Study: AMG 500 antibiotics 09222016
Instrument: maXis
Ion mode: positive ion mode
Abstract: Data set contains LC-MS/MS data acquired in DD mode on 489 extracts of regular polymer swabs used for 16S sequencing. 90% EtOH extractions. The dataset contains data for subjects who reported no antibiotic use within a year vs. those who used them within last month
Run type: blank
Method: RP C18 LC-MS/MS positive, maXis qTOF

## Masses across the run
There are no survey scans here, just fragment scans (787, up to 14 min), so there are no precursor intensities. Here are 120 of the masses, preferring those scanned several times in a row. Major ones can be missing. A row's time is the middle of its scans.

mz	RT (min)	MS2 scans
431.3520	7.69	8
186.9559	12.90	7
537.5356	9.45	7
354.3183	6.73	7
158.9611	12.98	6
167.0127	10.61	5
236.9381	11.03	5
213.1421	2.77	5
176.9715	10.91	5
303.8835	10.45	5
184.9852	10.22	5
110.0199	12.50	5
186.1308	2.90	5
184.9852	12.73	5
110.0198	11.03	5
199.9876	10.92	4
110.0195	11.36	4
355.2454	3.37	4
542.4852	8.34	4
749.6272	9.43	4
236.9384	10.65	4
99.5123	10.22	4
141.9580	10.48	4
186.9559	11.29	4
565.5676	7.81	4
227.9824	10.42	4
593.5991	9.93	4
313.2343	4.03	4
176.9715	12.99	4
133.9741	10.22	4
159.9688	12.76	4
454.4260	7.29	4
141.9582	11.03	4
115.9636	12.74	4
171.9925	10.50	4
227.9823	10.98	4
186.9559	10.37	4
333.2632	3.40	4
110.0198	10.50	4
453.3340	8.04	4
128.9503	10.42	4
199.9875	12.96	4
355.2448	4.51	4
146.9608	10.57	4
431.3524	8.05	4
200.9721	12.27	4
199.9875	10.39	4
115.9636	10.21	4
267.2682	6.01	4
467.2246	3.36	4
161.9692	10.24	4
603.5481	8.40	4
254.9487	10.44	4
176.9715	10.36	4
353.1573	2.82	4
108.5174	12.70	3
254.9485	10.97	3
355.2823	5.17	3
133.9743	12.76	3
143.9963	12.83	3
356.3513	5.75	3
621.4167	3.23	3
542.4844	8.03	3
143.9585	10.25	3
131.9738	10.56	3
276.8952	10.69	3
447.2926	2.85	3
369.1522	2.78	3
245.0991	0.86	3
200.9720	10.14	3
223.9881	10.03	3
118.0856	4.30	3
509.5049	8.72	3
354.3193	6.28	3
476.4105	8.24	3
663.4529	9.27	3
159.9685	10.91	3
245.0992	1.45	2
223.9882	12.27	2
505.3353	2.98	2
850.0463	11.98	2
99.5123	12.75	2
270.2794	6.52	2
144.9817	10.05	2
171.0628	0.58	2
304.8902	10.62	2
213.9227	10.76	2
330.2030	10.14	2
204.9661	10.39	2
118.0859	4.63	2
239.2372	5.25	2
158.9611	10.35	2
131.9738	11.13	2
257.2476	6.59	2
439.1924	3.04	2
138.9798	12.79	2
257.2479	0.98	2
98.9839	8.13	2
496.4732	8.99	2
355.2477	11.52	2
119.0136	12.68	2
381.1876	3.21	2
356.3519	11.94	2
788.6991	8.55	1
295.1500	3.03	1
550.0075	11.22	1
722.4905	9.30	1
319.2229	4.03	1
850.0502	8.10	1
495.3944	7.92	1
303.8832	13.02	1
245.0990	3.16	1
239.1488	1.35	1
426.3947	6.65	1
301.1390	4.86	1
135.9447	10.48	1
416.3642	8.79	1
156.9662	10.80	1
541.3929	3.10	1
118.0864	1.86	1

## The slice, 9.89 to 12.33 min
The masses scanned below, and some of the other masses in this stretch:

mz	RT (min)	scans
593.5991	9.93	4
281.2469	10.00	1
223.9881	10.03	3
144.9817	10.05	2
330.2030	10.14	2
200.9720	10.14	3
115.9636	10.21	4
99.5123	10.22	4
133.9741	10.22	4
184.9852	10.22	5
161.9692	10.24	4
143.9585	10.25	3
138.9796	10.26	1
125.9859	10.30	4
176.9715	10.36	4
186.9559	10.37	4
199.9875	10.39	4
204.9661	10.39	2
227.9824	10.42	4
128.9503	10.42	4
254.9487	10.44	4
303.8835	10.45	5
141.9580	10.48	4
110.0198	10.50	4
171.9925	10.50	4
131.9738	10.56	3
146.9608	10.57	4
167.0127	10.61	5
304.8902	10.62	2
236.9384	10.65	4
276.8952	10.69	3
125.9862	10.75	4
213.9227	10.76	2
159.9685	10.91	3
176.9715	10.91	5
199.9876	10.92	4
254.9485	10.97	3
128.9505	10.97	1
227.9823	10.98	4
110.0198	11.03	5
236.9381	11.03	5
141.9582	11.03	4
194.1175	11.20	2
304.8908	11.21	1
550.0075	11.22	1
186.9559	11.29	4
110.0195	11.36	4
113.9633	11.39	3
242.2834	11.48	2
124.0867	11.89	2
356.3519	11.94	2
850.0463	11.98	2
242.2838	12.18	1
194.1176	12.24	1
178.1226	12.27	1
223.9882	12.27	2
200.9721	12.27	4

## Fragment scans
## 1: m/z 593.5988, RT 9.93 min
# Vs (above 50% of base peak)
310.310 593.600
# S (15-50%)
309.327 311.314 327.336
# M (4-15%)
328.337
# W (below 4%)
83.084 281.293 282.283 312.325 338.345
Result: Tentatively CCCCCCCCCCCCCCCCCC(=O)NCCNC(=O)CCCCCCCCCCCCCCCCC or a related isomer (C38H76N2O2, [M+H]+). Estimated probability 0.59. Likely class: Fatty Acyls.
Assigned peaks:
  309.327 = C20H41N2+
  310.310 = C20H40NO+
  327.336 = C20H43N2O+
  593.600 = precursor

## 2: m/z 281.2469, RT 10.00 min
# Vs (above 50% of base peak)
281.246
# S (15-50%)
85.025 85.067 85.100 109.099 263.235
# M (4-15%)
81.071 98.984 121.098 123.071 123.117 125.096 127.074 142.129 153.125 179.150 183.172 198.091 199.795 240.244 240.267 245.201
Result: Ion formula probably C18H33O2+.

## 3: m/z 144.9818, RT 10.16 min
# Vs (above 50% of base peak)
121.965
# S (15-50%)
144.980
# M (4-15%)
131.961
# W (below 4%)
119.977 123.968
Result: Likely inorganic or metal-containing ion. Estimated probability 0.80.

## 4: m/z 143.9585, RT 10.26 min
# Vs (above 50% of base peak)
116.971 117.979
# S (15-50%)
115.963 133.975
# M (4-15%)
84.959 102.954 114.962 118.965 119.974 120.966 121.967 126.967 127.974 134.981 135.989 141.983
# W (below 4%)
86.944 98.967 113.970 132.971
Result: Likely inorganic or metal-containing ion. Estimated probability 0.80.

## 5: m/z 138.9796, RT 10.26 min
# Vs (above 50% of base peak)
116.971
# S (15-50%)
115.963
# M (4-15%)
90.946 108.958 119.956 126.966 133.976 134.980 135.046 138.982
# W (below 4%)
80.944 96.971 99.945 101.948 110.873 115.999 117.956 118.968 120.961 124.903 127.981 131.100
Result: Likely inorganic or metal-containing ion. Estimated probability 0.80.

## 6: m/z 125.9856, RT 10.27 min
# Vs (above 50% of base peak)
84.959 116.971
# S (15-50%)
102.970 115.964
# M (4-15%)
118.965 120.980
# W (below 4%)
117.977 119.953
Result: Likely inorganic or metal-containing ion. Estimated probability 0.80.

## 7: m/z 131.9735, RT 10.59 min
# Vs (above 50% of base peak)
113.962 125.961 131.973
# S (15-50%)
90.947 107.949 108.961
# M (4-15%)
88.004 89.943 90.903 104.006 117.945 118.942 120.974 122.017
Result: Likely inorganic or metal-containing ion. Estimated probability 0.80.

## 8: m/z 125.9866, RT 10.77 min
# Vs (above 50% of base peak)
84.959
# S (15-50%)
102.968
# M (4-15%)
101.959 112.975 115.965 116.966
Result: Likely calcium adduct ion: CaC3H4NO2+. Estimated probability 0.65.

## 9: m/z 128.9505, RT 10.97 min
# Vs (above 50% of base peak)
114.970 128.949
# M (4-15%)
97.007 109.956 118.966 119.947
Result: C2H3Cl2O2+; most likely C2H2Cl2O2 as [M+H]+. No structure assigned.

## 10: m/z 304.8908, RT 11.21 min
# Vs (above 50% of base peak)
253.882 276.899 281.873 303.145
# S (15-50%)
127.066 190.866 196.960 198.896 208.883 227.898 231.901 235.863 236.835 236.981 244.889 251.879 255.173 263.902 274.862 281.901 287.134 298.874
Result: Likely inorganic or metal-containing ion. A better scan would help confirm this. Estimated probability 0.74.

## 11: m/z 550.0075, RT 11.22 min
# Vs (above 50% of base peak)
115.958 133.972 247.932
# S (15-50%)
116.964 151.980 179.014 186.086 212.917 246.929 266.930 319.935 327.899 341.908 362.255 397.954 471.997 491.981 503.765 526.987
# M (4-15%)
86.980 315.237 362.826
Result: Likely inorganic or metal-containing ion. A better scan would help confirm this. Estimated probability 0.68.

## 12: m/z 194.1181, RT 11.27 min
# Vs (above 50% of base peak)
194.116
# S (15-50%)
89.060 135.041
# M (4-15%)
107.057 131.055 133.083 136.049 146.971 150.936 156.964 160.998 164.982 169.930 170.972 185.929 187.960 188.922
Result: Ion formula probably C11H16NO2+.

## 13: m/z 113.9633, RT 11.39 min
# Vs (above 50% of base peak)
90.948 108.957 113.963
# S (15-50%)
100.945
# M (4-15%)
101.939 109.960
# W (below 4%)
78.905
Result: Likely inorganic or metal-containing ion. Estimated probability 0.80.

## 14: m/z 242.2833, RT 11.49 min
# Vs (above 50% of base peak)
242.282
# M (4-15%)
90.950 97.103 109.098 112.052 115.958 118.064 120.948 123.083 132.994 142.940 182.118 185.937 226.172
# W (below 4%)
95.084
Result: Ion formula C16H36N+; adduct and structure open. A better scan would help confirm this.

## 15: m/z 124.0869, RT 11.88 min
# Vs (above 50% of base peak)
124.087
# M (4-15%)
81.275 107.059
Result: Ion formula C6H10N3+; adduct and structure open. A better scan would help confirm this.

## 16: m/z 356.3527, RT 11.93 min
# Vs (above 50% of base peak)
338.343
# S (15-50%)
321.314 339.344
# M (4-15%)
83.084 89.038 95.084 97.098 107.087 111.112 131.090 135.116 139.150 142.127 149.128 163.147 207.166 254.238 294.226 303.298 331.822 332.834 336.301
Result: C22H46NO2+; most likely C22H45NO2 as [M+H]+. No structure assigned. Estimated probability 0.77.
Assigned peaks:
  135.116 = C10H15+
  321.314 = C22H41O+ loss of H2O + NH3
  338.343 = C22H44NO+ loss of H2O

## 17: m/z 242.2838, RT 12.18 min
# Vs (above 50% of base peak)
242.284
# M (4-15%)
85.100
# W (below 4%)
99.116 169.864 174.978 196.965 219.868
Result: Ion formula C16H36N+; adduct and structure open. A better scan would help confirm this.

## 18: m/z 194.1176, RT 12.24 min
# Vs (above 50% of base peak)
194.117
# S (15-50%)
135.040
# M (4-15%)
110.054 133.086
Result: Ion formula C11H16NO2+; adduct and structure open.

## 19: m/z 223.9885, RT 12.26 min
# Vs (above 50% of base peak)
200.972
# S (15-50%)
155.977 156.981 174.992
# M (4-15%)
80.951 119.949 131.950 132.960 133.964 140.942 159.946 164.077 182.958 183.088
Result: Likely inorganic or metal-containing ion. Estimated probability 0.80.

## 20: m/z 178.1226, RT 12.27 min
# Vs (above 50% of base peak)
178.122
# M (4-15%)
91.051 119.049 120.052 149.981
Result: Ion formula C11H16NO+; adduct and structure open.

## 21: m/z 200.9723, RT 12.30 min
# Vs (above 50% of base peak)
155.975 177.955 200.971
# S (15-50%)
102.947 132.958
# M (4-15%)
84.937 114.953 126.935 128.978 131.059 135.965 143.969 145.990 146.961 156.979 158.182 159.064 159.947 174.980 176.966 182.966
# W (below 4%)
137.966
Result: Likely inorganic or metal-containing ion. Estimated probability 0.80.

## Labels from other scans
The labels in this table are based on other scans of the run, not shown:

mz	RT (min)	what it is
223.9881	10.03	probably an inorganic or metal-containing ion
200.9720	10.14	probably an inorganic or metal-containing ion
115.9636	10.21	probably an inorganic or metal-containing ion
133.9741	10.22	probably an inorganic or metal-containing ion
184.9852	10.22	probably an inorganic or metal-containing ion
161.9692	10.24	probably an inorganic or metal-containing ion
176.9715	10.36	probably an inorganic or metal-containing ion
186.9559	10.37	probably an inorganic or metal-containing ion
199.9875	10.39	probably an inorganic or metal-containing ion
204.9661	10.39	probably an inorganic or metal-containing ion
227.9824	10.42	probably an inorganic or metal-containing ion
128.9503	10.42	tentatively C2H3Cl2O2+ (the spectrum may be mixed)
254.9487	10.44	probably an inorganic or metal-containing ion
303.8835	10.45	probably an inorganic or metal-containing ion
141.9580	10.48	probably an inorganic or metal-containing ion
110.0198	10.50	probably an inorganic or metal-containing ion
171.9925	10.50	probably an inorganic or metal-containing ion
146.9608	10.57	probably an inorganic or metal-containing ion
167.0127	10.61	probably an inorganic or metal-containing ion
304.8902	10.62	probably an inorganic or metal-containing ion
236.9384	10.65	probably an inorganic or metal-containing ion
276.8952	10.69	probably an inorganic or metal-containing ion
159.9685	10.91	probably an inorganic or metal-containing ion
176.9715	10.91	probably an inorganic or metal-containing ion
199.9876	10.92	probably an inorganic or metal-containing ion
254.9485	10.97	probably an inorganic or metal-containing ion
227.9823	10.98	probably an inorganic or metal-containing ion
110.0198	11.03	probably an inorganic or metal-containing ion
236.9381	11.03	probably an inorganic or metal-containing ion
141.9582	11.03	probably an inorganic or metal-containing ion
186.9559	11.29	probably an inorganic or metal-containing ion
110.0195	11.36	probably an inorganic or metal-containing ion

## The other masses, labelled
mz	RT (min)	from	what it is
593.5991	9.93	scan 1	tentatively CCCCCCCCCCCCCCCCCC(=O)NCCNC(=O)CCCCCCCCCCCCCCCCC or an isomer, C38H76N2O2 [M+H]+, usually a lab contaminant
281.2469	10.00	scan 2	tentatively C18H33O2+
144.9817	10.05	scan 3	probably an inorganic or metal-containing ion
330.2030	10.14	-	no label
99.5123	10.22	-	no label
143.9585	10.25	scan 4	probably an inorganic or metal-containing ion
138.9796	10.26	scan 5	probably an inorganic or metal-containing ion
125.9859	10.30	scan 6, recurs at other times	probably an inorganic or metal-containing ion (perhaps background, or a peak's tail)
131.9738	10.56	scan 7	probably an inorganic or metal-containing ion
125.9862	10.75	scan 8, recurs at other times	probably a calcium adduct ion (perhaps background, or a peak's tail)
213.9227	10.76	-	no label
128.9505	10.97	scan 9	probably C2H2Cl2O2 [M+H]+
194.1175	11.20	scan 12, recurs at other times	tentatively C11H16NO2+ (perhaps background, or a peak's tail)
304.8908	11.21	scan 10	probably an inorganic or metal-containing ion
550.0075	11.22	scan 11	probably an inorganic or metal-containing ion
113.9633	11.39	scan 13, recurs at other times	probably an inorganic or metal-containing ion (perhaps background, or a peak's tail)
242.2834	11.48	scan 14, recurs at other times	probably C16H36N+ (perhaps background, or a peak's tail)
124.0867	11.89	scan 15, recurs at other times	probably C6H10N3+ (perhaps background, or a peak's tail)
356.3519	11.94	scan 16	probably C22H45NO2 [M+H]+
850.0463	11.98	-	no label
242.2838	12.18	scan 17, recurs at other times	probably C16H36N+ (perhaps background, or a peak's tail)
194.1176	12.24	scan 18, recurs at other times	probably C11H16NO2+ (perhaps background, or a peak's tail)
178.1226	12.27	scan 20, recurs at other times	probably C11H16NO+ (perhaps background, or a peak's tail)
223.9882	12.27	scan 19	probably an inorganic or metal-containing ion
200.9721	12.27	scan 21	probably an inorganic or metal-containing ion